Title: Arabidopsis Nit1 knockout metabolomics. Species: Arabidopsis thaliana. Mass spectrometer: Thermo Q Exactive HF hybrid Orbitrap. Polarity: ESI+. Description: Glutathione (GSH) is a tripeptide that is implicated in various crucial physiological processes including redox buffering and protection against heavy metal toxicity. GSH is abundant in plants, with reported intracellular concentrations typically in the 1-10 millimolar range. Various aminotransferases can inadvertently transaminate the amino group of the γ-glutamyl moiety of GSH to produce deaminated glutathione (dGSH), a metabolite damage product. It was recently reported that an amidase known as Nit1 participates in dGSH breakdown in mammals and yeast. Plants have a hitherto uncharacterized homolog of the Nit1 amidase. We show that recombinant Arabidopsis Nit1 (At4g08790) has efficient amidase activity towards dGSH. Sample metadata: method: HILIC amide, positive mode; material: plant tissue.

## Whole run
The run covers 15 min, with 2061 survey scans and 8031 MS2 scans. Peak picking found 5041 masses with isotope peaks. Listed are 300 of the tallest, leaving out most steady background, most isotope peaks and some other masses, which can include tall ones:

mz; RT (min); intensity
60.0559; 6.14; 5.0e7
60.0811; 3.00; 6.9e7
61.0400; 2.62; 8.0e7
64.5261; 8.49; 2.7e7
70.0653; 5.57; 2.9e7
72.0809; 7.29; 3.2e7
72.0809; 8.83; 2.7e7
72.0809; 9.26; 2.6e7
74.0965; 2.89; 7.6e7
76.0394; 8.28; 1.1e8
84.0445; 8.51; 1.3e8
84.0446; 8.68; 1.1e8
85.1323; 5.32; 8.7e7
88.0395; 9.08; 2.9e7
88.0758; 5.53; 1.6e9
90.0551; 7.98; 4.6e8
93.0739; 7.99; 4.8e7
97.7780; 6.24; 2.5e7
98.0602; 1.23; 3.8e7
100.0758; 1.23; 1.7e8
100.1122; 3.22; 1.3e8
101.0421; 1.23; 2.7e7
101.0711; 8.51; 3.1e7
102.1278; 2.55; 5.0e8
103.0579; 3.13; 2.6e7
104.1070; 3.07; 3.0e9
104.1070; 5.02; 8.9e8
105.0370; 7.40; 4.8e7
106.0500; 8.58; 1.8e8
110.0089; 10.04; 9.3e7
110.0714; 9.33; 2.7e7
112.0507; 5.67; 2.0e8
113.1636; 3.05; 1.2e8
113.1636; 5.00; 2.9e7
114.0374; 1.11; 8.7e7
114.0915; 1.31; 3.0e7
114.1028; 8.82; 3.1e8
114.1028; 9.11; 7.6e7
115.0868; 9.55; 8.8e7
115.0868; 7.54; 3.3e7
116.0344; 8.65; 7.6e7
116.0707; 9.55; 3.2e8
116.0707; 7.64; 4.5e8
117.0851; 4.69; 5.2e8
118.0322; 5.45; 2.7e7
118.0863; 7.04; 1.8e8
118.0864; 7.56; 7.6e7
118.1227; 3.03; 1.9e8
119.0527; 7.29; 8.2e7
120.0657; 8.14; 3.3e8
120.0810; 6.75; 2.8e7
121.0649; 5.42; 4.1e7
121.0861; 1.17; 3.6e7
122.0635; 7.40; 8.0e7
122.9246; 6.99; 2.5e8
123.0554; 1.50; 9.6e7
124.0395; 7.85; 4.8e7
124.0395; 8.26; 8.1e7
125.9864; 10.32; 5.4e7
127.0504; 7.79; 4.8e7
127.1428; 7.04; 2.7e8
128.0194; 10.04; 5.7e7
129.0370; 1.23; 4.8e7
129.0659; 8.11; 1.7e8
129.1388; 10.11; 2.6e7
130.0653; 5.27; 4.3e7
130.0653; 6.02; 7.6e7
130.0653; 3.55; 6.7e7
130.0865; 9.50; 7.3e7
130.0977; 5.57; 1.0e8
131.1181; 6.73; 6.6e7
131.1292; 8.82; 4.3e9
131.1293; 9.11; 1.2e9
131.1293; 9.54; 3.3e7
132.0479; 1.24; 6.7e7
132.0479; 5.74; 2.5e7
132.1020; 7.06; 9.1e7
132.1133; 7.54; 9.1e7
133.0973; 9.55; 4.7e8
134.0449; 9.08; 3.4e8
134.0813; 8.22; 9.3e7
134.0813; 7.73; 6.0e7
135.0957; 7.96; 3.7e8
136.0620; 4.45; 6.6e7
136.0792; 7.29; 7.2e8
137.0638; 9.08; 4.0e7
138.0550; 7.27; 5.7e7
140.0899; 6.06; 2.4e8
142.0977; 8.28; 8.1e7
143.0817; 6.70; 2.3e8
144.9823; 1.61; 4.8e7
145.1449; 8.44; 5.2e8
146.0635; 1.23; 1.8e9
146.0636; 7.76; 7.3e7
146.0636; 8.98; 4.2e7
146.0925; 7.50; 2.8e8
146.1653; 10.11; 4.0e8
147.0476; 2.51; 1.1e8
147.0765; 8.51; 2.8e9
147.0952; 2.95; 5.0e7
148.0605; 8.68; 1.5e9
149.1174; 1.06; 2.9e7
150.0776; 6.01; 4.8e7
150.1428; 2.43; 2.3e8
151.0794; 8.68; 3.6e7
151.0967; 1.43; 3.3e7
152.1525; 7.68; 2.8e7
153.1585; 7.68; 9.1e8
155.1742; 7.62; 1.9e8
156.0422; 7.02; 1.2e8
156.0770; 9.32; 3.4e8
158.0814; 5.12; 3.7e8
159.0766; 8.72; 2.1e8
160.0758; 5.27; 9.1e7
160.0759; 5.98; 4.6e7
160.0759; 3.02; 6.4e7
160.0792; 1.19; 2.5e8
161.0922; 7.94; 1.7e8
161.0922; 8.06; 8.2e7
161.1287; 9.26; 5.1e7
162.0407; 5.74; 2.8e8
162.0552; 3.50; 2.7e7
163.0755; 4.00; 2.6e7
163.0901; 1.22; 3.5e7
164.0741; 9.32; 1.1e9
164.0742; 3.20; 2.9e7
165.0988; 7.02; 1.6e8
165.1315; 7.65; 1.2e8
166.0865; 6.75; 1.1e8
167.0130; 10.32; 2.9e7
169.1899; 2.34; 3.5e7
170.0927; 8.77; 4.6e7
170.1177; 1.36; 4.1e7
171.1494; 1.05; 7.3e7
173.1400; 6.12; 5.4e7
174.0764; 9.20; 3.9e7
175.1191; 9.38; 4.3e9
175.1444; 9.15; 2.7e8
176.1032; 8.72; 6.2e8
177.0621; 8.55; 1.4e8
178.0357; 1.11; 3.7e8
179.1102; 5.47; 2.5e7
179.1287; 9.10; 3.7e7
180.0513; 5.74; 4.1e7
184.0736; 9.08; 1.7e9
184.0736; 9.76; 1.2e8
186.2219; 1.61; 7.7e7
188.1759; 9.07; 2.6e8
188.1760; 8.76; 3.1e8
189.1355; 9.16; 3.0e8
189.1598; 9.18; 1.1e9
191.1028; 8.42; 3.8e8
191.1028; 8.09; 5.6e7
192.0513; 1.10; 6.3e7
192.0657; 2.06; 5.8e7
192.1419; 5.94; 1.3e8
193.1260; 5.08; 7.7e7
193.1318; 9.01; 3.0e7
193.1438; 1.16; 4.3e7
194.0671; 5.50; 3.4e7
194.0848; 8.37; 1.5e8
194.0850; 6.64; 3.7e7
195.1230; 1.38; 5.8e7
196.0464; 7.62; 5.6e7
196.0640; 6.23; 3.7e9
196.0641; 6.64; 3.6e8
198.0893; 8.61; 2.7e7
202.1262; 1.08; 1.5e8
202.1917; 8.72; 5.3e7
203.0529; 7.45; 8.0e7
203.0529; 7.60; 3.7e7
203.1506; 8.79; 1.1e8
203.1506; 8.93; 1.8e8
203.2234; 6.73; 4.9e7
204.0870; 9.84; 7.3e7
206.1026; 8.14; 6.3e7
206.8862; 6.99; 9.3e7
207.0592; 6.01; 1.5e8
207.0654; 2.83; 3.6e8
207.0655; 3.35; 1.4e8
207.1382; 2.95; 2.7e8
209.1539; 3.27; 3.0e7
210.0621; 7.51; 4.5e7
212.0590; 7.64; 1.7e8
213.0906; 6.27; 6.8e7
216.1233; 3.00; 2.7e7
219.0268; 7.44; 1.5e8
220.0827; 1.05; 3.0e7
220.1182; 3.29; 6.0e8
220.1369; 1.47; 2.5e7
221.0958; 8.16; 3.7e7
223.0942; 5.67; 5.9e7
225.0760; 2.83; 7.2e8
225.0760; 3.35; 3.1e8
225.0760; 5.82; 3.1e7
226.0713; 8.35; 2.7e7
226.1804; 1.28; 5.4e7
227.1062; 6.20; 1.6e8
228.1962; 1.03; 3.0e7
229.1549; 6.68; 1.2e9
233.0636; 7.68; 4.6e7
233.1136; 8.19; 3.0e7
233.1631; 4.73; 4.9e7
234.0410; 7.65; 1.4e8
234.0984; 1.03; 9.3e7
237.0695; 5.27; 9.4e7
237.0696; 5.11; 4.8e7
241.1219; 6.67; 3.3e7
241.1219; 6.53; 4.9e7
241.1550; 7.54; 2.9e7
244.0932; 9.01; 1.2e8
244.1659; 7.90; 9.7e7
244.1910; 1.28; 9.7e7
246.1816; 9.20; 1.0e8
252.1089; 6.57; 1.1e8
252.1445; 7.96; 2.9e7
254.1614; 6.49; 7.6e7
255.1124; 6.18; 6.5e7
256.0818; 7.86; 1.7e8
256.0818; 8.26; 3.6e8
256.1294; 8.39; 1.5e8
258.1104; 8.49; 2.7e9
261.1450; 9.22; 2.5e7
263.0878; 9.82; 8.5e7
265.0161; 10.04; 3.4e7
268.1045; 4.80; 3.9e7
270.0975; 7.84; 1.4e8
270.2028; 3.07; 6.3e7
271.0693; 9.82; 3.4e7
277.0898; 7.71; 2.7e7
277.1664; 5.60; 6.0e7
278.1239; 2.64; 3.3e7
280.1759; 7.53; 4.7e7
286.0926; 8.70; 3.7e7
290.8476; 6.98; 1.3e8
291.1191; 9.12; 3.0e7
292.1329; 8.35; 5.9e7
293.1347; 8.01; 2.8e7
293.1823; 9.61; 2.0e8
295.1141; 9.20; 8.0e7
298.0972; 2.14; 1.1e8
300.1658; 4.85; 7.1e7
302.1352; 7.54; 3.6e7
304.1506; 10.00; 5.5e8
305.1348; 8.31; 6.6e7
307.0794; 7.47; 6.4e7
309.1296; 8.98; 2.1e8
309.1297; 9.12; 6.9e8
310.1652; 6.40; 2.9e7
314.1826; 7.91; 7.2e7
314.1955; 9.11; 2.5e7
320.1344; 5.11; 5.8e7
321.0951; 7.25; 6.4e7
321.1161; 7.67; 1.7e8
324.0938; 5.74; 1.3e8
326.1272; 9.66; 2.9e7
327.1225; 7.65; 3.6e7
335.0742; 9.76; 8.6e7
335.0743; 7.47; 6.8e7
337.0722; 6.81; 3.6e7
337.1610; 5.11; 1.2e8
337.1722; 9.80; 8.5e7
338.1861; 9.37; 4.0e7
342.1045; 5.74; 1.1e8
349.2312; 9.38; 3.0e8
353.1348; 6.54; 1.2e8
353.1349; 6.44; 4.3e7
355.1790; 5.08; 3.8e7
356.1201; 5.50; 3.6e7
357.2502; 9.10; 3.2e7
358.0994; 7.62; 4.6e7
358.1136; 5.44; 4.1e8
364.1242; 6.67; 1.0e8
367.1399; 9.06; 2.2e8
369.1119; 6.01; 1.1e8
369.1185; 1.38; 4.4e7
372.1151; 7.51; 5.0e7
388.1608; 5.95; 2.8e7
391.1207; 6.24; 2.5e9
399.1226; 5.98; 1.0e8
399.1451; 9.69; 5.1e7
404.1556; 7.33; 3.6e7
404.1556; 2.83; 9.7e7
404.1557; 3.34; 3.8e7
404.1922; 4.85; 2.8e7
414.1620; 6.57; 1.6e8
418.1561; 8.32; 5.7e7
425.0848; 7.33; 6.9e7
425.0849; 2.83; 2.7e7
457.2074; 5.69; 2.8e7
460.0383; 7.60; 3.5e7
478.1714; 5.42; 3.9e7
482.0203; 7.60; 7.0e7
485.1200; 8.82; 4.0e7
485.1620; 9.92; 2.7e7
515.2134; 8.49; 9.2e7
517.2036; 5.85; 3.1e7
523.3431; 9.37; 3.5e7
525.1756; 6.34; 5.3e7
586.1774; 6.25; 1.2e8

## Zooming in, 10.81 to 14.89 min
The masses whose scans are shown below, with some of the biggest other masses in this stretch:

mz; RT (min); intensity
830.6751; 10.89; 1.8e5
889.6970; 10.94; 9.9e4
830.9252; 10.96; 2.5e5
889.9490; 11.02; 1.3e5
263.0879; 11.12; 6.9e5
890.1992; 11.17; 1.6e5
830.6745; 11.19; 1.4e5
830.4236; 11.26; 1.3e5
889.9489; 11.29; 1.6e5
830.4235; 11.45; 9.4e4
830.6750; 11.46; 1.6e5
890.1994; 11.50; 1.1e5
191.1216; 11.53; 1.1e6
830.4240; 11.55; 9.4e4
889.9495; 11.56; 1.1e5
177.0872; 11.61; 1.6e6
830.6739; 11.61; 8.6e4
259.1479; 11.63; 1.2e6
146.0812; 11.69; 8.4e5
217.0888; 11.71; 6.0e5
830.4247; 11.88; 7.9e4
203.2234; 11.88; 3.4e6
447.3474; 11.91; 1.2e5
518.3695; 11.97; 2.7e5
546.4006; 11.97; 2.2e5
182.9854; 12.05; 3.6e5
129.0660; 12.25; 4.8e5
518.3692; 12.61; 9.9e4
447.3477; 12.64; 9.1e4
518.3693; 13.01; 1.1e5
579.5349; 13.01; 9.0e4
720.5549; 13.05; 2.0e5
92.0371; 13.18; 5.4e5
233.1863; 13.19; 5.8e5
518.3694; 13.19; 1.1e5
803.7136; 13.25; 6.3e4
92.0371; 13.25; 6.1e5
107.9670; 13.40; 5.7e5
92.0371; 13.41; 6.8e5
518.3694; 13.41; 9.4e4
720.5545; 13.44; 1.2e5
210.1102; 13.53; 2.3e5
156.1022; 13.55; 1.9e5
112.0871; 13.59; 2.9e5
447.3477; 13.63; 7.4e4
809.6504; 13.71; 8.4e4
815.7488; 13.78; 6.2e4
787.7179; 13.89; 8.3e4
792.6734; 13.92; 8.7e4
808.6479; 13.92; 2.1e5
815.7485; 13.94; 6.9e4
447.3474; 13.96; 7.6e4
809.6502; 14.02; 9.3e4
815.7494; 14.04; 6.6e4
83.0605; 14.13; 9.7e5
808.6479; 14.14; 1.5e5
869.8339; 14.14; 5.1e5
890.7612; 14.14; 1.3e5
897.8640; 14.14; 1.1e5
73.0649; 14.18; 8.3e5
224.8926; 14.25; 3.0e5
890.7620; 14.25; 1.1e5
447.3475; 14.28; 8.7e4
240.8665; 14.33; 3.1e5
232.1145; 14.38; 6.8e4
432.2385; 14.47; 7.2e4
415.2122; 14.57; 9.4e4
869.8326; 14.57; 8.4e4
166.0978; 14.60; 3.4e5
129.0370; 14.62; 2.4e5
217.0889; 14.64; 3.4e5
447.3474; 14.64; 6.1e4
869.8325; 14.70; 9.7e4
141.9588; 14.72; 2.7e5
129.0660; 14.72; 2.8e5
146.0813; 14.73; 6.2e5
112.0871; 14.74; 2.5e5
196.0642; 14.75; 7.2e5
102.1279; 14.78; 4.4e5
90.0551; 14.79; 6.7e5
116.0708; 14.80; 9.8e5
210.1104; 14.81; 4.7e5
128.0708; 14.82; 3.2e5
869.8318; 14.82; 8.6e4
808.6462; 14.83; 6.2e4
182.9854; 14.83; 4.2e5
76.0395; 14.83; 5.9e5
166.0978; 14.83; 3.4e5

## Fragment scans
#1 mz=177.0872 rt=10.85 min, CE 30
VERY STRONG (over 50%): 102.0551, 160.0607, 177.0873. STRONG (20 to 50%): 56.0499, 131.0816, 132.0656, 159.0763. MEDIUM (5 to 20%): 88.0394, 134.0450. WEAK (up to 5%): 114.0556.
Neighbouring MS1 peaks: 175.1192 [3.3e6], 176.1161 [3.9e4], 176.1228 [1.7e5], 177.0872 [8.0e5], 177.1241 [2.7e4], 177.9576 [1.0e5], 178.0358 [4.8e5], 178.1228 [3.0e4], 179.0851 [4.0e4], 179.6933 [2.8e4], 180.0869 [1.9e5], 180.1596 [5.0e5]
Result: Neutral losses: NH3 to 160.0607, CH3NO to 132.0656, CH2O2 to 131.0816, C2H5NO2 to 102.0551. Assigned product ions: 160.0607 C6H10NO4+, 159.0763 C6H11N2O3+, 132.0656 C5H10NO3+, 131.0816 C5H11N2O2+, 102.0551 C4H8NO2+, 56.0499 C3H6N+. Likely 2-[2-aminoethyl(carboxymethyl)amino]acetic acid, NCCN(CC(=O)O)CC(=O)O (C6H12N2O4, [M+H]+). (p = 0.71). Class: Carboxylic acids and derivatives.
Chance of each structure for C6H12N2O4 [M+H]+: 2-[2-aminoethyl(carboxymethyl)amino]acetic acid, NCCN(CC(=O)O)CC(=O)O: 0.71; Ethylenediaminediacetic acid, O=C(O)CNCCNCC(=O)O: 0.04; none of these: 0.25

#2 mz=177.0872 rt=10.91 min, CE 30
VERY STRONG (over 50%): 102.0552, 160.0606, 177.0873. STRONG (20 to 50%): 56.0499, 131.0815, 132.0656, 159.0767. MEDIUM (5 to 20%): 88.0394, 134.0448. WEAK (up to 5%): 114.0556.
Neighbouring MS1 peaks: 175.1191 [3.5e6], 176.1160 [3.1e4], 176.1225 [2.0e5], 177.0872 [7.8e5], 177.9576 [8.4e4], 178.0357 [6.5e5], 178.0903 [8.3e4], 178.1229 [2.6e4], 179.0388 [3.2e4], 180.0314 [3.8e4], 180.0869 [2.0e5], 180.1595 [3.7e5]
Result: Neutral losses: NH3 to 160.0606, CH3NO to 132.0656, CH2O2 to 131.0815, C2H5NO2 to 102.0552. Fragment formulas: 160.0606 C6H10NO4+, 102.0552 C4H8NO2+. Likely 2-[2-aminoethyl(carboxymethyl)amino]acetic acid, NCCN(CC(=O)O)CC(=O)O (C6H12N2O4, [M+H]+). (p = 0.71). Class: Carboxylic acids and derivatives.
Chance of each structure for C6H12N2O4 [M+H]+: 2-[2-aminoethyl(carboxymethyl)amino]acetic acid, NCCN(CC(=O)O)CC(=O)O: 0.71; Ethylenediaminediacetic acid, O=C(O)CNCCNCC(=O)O: 0.04; none of these: 0.25

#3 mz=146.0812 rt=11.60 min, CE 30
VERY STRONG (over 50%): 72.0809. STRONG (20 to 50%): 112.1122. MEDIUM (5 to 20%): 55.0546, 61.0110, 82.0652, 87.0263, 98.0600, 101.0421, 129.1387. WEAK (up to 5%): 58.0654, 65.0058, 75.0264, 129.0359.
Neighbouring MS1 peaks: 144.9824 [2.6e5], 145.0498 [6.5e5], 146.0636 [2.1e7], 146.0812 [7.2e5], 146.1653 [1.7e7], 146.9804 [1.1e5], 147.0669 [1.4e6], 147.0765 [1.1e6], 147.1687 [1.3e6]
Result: Neutral losses: C2H2O3 to 72.0809. Assigned ions: 98.0600 C5H8NO+, 82.0652 C5H8N+, 72.0809 C4H10N+, 55.0546 C4H7+. Likely formula C6H11NO3 ([M+H]+, ion C6H12NO3+). (p = 0.88) Class: Carboxylic acids and derivatives. The spectrum may be mixed.
Chance of each structure for C6H11NO3 [M+H]+: 2-formamido-3-methylbutanoic acid, CC(C)C(NC=O)C(=O)O: 0.07; 3-amino-4-methyl-2-oxopentanoic acid, CC(C)C(N)C(=O)C(=O)O: 0.05; N-Isobutyrylglycine, CC(C)C(=O)NCC(=O)O: 0.04; none of these: 0.84

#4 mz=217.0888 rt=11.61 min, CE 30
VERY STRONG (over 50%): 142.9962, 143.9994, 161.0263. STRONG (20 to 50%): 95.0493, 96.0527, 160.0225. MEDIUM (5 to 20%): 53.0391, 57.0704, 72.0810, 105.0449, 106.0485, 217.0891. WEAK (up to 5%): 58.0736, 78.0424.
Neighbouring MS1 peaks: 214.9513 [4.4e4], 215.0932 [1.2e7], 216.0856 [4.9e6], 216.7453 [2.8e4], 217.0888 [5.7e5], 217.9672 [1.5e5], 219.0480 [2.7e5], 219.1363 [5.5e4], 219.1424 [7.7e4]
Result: Reads as magnesium adduct ion (MgC4H16N3O4Na+). (p = 0.55)

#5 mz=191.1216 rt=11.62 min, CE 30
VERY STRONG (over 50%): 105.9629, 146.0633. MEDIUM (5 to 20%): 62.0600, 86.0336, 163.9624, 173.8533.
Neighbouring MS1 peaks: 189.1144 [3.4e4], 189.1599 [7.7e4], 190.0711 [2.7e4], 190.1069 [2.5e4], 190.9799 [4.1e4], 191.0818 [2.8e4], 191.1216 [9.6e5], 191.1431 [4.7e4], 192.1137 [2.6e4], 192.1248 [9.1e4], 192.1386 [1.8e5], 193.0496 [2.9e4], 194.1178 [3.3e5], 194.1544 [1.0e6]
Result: Likely inorganic or metal-containing ion. A better scan would help confirm this. (p = 0.78)

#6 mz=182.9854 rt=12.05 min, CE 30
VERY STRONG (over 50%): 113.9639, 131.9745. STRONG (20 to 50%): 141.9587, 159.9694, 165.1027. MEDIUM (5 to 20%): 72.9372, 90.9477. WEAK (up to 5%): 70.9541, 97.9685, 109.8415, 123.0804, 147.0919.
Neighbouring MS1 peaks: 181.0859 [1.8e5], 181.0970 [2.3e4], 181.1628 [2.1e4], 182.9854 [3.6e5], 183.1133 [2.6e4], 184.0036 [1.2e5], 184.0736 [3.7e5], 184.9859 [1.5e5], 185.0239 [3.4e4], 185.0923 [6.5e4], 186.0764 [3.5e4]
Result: Likely inorganic or metal-containing ion. (p = 0.80)

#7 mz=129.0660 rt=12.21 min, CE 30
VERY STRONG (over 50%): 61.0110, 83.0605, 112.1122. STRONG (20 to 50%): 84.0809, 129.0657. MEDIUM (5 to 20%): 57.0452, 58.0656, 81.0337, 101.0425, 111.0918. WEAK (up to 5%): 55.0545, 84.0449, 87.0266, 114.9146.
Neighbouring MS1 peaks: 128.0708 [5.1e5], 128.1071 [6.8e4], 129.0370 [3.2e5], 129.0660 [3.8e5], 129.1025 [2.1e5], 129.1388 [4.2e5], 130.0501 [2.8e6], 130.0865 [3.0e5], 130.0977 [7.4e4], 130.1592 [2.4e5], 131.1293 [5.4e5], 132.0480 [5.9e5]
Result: Neutral losses: CH2O2 to 83.0605. Assigned product ions: 83.0605 C4H7N2+, 58.0656 C3H8N+, 57.0452 C2H5N2+. Likely formula C5H8N2O2 ([M+H]+, ion C5H9N2O2+). Much of the strong signal is not assigned to this ion. The spectrum may be mixed.

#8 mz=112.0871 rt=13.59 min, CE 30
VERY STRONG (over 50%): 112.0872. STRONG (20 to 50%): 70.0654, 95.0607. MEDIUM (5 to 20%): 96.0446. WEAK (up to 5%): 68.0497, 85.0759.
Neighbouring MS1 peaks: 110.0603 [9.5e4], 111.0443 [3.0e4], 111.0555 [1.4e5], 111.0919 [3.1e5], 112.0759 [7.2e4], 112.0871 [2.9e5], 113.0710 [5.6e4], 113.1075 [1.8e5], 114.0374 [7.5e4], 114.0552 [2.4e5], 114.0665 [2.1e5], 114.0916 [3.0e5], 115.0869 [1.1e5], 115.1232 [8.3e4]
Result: Assigned product ions: 95.0607 C5H7N2+, 85.0759 C4H9N2+, 70.0654 C4H8N+, 68.0497 C4H6N+. Likely formula C5H9N3 ([M+H]+, ion C5H10N3+). (p = 0.94).
Chance of each structure for C5H9N3 [M+H]+: 2,5-dihydropyrrole-1-carboximidamide, N=C(N)N1CC=CC1: 0.27; 6-methyl-4,5-dihydropyrimidin-2-amine, CC1=NC(N)=NCC1: 0.14; 5-imino-3,4-dihydro-2H-pyridin-6-amine, N=C1CCCN=C1N: 0.04; none of these: 0.55

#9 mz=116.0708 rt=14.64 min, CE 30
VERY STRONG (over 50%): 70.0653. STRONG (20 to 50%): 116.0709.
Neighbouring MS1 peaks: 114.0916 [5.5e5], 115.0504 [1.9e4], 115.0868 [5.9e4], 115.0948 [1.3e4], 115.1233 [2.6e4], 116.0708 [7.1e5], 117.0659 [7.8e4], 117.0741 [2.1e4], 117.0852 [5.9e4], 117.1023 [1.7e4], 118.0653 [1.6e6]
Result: Neutral losses: CH2O2 to 70.0653. Likely formula C5H9NO2 ([M+H]+, ion C5H10NO2+). (p = 0.78). Class: Carboxylic acids and derivatives.
Chance of each structure for C5H9NO2 [M+H]+: Proline, O=C(O)C1CCCN1: 0.36; none of these: 0.64

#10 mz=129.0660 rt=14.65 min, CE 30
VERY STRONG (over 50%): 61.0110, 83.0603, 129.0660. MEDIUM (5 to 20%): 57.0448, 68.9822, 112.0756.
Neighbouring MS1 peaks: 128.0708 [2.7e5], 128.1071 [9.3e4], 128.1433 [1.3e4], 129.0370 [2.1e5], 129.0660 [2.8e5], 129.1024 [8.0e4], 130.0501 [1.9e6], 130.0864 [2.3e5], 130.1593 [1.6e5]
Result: Neutral losses: CH2O2 to 83.0603. Fragments: 83.0603 C4H7N2+, 57.0448 C2H5N2+. Likely formula C5H8N2O2 ([M+H]+, ion C5H9N2O2+). The spectrum may be mixed.

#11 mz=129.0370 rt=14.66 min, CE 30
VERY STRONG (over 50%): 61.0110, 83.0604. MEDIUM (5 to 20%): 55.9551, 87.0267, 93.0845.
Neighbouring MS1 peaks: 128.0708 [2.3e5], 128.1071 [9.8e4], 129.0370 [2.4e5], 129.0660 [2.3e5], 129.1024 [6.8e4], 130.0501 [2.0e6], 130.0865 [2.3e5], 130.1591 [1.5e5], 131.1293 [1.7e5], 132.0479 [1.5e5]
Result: Peaks explained: 87.0267 C4H7S+, 61.0110 C2H5S+. Likely formula C6H8OS ([M+H]+, ion C6H9OS+). The spectrum may be mixed.

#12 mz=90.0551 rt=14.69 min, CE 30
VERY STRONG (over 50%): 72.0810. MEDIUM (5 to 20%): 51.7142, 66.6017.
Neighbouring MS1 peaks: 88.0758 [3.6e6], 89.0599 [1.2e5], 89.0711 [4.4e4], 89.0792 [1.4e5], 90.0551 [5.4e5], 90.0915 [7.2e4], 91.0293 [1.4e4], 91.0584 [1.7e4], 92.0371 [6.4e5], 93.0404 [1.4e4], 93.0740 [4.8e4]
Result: Ion formula C3H8NO2+; adduct and structure open. A better scan would help confirm this. Much of the strong signal is not assigned to this ion.

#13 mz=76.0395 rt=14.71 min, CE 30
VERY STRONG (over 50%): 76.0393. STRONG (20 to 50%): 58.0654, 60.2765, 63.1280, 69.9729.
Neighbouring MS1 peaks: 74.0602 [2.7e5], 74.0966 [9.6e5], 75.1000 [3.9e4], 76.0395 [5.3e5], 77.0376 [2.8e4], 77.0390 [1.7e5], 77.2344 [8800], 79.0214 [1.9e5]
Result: Best ion formula, uncertain: C2H6NO2+. A better scan would help confirm this. Much of the strong signal is not assigned to this ion.

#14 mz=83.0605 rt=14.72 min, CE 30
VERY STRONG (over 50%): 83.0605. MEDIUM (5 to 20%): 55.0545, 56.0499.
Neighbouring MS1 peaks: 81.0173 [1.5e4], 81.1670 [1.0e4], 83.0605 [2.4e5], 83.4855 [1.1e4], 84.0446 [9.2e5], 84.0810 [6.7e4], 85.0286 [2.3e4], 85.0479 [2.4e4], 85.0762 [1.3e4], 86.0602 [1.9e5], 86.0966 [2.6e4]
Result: Neutral losses: HCN to 56.0499. Likely formula C4H6N2 ([M+H]+, ion C4H7N2+). (p = 0.93).
Chance of each structure for C4H6N2 [M+H]+: Fomepizole, Cc1cn[nH]c1: 0.21; 4-methylimidazole, Cc1cnc[nH]1: 0.05; N-methylpyrazole, Cn1cccn1: 0.04; 5-methyl-1H-pyrazole, Cc1ccn[nH]1: 0.03; 1-Methylimidazole, Cn1ccnc1: 0.03; none of these: 0.64

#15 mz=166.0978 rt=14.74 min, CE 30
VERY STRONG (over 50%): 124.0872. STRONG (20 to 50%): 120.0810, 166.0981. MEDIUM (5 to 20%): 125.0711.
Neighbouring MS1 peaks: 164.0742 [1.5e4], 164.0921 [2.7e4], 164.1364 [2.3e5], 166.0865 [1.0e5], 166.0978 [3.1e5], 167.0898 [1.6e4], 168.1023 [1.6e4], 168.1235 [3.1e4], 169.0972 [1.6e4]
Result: Neutral losses: C2H2O to 124.0872. Peaks explained: 125.0711 C6H9N2O+, 124.0872 C6H10N3+. Likely formula C8H11N3O ([M+H]+, ion C8H12N3O+). (p = 0.86)

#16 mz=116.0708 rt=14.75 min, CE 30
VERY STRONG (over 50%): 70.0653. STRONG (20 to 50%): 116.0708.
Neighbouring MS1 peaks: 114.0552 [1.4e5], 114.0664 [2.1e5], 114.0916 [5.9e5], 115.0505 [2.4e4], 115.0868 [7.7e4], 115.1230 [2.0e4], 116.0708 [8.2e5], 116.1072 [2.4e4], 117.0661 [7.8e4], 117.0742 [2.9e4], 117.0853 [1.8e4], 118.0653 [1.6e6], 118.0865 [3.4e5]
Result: Neutral losses: CH2O2 to 70.0653. Likely formula C5H9NO2 ([M+H]+, ion C5H10NO2+). (p = 0.78). Class: Carboxylic acids and derivatives.
Chance of each structure for C5H9NO2 [M+H]+: Proline, O=C(O)C1CCCN1: 0.36; none of these: 0.64

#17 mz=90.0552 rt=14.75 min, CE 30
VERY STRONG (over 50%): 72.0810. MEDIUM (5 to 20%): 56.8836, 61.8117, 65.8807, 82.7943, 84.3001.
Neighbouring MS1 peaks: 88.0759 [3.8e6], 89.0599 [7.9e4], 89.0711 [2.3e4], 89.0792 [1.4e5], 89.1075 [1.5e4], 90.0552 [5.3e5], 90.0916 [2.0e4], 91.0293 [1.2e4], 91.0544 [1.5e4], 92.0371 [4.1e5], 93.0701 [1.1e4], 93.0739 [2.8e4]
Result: Ion formula C3H8NO2+; adduct and structure open. A better scan would help confirm this. Much of the strong signal is not assigned to this ion.

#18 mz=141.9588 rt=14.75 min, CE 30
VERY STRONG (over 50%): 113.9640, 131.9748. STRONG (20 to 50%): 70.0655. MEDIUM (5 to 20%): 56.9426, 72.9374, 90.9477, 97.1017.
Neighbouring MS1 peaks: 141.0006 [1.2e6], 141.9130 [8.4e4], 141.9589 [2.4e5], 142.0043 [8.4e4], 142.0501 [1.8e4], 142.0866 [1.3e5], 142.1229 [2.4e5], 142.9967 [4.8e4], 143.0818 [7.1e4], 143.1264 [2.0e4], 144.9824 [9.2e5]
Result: Likely inorganic or metal-containing ion. (p = 0.80) The spectrum may be mixed.

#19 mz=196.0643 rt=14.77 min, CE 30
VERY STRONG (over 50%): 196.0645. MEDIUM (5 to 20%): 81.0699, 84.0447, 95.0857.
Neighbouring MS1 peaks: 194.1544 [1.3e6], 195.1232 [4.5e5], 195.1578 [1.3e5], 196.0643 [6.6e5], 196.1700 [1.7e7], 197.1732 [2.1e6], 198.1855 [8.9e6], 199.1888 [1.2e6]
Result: Likely formula C6H13NO4S ([M+H]+, ion C6H14NO4S+). A better scan would help confirm this. (p = 0.79) The spectrum may be mixed.
Chance of each structure for C6H13NO4S [M+H]+: MES, O=S(=O)(O)CCN1CCOCC1: 0.10; none of these: 0.90

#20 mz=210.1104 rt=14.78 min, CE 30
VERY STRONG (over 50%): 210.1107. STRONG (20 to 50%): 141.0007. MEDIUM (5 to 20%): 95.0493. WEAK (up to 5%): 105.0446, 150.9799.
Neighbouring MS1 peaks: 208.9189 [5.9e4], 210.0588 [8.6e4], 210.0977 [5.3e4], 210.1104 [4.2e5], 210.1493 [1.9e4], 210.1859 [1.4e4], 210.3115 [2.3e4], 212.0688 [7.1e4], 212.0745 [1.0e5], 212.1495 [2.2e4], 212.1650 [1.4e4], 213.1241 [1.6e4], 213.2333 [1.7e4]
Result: Ion formula C9H17NNaO3+; adduct and structure open. Another ion of the same compound would help confirm this.

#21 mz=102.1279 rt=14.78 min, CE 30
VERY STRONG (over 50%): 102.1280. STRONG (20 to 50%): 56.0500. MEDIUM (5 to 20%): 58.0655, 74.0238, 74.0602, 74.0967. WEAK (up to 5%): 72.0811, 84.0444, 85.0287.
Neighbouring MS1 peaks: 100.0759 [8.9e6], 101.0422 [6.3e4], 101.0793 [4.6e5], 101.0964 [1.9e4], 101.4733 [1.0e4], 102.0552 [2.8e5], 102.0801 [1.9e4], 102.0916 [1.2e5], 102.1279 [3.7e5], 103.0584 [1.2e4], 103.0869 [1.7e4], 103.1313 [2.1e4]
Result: Neutral losses: C2H4 to 74.0967. Assigned product ions: 74.0967 C4H12N+, 58.0655 C3H8N+. Likely formula C6H15N ([M+H]+, ion C6H16N+). The spectrum may be mixed.

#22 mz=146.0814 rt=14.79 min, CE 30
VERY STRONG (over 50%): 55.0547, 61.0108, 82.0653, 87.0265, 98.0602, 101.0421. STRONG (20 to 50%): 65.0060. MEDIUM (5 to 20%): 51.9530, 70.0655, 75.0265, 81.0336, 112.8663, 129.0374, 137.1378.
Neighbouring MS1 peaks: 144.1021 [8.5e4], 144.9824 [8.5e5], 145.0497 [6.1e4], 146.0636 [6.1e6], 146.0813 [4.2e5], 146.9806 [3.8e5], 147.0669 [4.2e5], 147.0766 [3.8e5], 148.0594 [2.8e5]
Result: Neutral losses: CH2O2 + H2O to 82.0653. Fragments: 98.0602 C5H8NO+, 82.0653 C5H8N+, 81.0336 C5H5O+, 55.0547 C4H7+. Tentatively N-Isobutyrylglycine, CC(C)C(=O)NCC(=O)O or a related isomer (C6H11NO3, [M+H]+). The spectrum may be mixed.

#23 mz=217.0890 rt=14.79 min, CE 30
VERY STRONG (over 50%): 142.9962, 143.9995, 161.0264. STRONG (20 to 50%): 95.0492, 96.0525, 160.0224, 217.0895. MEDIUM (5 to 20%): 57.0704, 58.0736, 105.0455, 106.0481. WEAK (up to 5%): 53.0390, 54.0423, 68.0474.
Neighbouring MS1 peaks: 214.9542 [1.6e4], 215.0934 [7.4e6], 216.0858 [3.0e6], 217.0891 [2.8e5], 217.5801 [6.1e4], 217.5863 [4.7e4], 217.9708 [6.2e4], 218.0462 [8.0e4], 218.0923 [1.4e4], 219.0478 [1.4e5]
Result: Reads as magnesium adduct ion (MgC4H16N3O4Na+). (p = 0.55)

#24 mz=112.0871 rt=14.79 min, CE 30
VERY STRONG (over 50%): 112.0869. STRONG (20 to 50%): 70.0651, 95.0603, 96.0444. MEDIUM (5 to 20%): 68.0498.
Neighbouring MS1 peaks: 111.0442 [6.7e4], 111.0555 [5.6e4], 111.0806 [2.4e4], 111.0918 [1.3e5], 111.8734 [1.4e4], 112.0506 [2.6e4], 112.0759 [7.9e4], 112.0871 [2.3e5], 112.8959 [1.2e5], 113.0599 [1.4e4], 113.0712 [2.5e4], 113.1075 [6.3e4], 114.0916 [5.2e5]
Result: Neutral losses: NH3 to 95.0603. Assigned ions: 95.0603 C5H7N2+, 70.0651 C4H8N+. Likely formula C5H9N3 ([M+H]+, ion C5H10N3+). (p = 0.74).
Chance of each structure for C5H9N3 [M+H]+: 2,5-dihydropyrrole-1-carboximidamide, N=C(N)N1CC=CC1: 0.29; 5-imino-3,4-dihydro-2H-pyridin-6-amine, N=C1CCCN=C1N: 0.06; none of these: 0.65

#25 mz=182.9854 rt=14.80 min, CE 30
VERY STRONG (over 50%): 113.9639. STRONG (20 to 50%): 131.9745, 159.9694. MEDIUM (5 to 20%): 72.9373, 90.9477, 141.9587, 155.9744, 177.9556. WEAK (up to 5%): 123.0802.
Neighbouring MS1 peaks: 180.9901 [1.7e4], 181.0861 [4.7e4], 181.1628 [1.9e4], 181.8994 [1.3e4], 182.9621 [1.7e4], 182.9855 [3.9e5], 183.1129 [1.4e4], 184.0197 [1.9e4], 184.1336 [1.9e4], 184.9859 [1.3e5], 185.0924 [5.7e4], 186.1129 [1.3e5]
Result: Likely inorganic or metal-containing ion. (p = 0.80)

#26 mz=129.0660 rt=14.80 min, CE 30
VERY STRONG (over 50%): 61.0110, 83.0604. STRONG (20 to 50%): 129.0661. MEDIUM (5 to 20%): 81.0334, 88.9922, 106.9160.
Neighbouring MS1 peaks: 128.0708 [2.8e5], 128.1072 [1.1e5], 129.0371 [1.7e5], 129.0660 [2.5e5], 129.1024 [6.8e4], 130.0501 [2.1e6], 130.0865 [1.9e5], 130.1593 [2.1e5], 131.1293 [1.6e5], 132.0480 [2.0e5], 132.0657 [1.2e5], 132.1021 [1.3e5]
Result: Neutral losses: CH2O2 to 83.0604. Likely formula C5H8N2O2 ([M+H]+, ion C5H9N2O2+).

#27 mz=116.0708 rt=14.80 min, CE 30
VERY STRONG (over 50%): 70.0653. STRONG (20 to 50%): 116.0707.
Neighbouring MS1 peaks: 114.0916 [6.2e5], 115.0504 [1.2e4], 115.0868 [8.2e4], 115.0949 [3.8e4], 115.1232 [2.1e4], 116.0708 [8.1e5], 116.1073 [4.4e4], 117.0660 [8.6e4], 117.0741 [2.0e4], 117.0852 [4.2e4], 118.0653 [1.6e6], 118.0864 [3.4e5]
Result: Neutral losses: CH2O2 to 70.0653. Likely formula C5H9NO2 ([M+H]+, ion C5H10NO2+). (p = 0.78). Class: Carboxylic acids and derivatives.
Chance of each structure for C5H9NO2 [M+H]+: Proline, O=C(O)C1CCCN1: 0.36; none of these: 0.64

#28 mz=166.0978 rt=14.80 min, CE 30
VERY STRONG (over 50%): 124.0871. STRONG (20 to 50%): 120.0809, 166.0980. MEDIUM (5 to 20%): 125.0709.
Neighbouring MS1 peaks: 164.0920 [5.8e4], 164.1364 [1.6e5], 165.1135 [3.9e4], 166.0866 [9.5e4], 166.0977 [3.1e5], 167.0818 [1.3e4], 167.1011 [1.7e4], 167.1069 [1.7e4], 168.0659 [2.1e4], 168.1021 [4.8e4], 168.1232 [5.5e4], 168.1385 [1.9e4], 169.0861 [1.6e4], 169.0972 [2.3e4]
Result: Neutral losses: C2H2O to 124.0871. Assigned ions: 125.0709 C6H9N2O+, 124.0871 C6H10N3+. Likely formula C8H11N3O ([M+H]+, ion C8H12N3O+). (p = 0.86)

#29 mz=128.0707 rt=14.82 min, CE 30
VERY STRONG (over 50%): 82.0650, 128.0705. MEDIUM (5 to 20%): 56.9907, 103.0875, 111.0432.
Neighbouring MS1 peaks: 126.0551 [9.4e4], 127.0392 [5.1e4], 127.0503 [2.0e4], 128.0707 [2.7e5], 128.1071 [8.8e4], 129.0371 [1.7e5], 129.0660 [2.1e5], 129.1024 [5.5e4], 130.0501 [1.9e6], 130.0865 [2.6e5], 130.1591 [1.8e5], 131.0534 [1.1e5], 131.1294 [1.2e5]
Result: Neutral losses: NH3 to 111.0432, CH2O2 to 82.0650. Assigned product ions: 111.0432 C6H7O2+, 82.0650 C5H8N+. Likely formula C6H9NO2 ([M+H]+, ion C6H10NO2+). (p = 0.82). Class: Carboxylic acids and derivatives.
Chance of each structure for C6H9NO2 [M+H]+: 2,3,4,5-tetrahydropyridine-2-carboxylic acid, O=C(O)C1CCCC=N1: 0.14; 4-Methylene-proline, C=C1CNC(C(=O)O)C1: 0.06; 2-amino-3(cis),5-hexadienoic acid, C=CC=CC(N)C(=O)O: 0.04; none of these: 0.76

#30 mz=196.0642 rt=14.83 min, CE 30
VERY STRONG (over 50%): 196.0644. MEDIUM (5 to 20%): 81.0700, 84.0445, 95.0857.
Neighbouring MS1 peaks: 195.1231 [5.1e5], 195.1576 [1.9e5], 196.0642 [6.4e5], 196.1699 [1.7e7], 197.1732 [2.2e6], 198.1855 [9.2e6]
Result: Likely formula C6H13NO4S ([M+H]+, ion C6H14NO4S+). A better scan would help confirm this. (p = 0.79) The spectrum may be mixed.
Chance of each structure for C6H13NO4S [M+H]+: MES, O=S(=O)(O)CCN1CCOCC1: 0.10; none of these: 0.90

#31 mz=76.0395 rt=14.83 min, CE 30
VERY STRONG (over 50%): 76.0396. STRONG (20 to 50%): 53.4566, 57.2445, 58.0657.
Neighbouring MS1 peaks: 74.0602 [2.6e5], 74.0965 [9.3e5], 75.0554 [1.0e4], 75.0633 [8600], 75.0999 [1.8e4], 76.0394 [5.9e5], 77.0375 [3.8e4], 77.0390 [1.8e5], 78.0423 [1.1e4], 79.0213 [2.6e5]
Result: Best ion formula, uncertain: C2H6NO2+. A better scan would help confirm this.

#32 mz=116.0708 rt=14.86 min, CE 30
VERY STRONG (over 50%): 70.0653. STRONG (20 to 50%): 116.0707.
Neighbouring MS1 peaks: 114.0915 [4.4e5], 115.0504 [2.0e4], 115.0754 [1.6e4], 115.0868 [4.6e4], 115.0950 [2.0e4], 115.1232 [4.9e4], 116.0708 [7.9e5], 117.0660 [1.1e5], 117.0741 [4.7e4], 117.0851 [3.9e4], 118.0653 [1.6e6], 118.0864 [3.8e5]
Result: Neutral losses: CH2O2 to 70.0653. Likely formula C5H9NO2 ([M+H]+, ion C5H10NO2+). (p = 0.73). Class: Carboxylic acids and derivatives. A better scan would help confirm this.
Chance of each structure for C5H9NO2 [M+H]+: Proline, O=C(O)C1CCCN1: 0.32; none of these: 0.68

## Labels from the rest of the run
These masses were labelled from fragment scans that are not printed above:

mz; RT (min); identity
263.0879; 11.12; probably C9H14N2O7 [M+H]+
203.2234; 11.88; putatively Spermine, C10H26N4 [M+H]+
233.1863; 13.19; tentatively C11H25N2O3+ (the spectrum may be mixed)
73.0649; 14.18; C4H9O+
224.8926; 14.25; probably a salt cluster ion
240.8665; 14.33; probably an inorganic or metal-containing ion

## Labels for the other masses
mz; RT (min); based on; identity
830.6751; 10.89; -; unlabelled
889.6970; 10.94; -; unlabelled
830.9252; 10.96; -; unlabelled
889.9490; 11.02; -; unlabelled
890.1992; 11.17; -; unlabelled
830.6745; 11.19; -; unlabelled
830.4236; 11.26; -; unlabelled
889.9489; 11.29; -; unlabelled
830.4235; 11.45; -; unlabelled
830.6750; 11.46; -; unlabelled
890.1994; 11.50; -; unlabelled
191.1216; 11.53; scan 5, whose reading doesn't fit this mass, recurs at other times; unlabelled (perhaps background, or a peak's tail)
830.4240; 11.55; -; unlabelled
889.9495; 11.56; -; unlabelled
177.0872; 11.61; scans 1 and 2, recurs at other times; likely 2-[2-aminoethyl(carboxymethyl)amino]acetic acid, C6H12N2O4 [M+H]+, usually a lab contaminant (perhaps background, or a peak's tail)
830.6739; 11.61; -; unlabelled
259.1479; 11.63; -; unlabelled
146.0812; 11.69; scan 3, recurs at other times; probably C6H11NO3 [M+H]+ (the spectrum may be mixed) (perhaps background, or a peak's tail)
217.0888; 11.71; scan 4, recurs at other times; probably a magnesium adduct ion (perhaps background, or a peak's tail)
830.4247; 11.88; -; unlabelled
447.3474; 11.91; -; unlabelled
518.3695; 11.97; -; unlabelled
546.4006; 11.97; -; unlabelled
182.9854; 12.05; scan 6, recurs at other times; probably an inorganic or metal-containing ion (perhaps background, or a peak's tail)
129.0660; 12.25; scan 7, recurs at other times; probably C5H8N2O2 [M+H]+ (the spectrum may be mixed) (perhaps background, or a peak's tail)
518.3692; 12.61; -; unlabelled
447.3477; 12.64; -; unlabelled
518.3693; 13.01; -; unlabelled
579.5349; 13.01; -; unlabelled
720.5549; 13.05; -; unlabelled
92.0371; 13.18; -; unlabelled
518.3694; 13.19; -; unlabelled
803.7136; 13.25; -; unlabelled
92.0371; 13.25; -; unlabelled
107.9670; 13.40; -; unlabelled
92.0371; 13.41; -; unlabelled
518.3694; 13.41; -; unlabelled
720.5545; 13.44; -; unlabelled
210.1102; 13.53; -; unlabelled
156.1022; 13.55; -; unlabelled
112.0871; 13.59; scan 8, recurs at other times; probably C5H9N3 [M+H]+ (perhaps background, or a peak's tail)
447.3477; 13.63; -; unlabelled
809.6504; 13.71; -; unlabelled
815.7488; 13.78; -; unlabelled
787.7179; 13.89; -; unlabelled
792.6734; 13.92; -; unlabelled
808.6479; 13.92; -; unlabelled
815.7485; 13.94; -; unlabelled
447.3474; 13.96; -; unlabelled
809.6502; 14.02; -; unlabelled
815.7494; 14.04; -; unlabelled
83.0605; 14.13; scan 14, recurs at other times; probably C4H6N2 [M+H]+ (perhaps background, or a peak's tail)
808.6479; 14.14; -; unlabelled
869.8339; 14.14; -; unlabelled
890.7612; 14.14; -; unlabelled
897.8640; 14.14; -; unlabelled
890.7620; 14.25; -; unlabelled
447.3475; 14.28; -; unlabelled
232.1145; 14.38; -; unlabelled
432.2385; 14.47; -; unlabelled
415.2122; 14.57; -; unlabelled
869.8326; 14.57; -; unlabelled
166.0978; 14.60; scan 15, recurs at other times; probably C8H11N3O [M+H]+ (perhaps background, or a peak's tail)
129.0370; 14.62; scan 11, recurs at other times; probably C6H8OS [M+H]+ (the spectrum may be mixed) (perhaps background, or a peak's tail)
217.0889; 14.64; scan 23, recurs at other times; probably a magnesium adduct ion (perhaps background, or a peak's tail)
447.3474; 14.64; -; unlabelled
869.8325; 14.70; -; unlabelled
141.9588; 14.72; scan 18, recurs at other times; probably an inorganic or metal-containing ion (perhaps background, or a peak's tail)
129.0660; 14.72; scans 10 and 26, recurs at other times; probably C5H8N2O2 [M+H]+ (the spectrum may be mixed) (perhaps background, or a peak's tail)
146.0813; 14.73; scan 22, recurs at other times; tentatively N-Isobutyrylglycine or an isomer, C6H11NO3 [M+H]+ (the spectrum may be mixed) (perhaps background, or a peak's tail)
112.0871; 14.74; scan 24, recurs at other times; probably C5H9N3 [M+H]+ (perhaps background, or a peak's tail)
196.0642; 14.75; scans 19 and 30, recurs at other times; probably C6H13NO4S [M+H]+ (the spectrum may be mixed) (perhaps background, or a peak's tail)
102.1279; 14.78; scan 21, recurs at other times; probably C6H15N [M+H]+ (the spectrum may be mixed) (perhaps background, or a peak's tail)
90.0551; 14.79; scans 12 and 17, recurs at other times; probably C3H8NO2+ (the spectrum may be mixed) (perhaps background, or a peak's tail)
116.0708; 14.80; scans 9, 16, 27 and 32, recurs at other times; probably C5H9NO2 [M+H]+ (perhaps background, or a peak's tail)
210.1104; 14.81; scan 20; probably C9H17NNaO3+
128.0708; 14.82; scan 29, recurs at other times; probably C6H9NO2 [M+H]+ (perhaps background, or a peak's tail)
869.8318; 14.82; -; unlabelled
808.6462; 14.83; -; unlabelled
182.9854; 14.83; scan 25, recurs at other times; probably an inorganic or metal-containing ion (perhaps background, or a peak's tail)
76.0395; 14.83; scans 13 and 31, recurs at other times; tentatively C2H6NO2+ (the spectrum may be mixed) (perhaps background, or a peak's tail)
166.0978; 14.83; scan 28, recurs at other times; probably C8H11N3O [M+H]+ (perhaps background, or a peak's tail)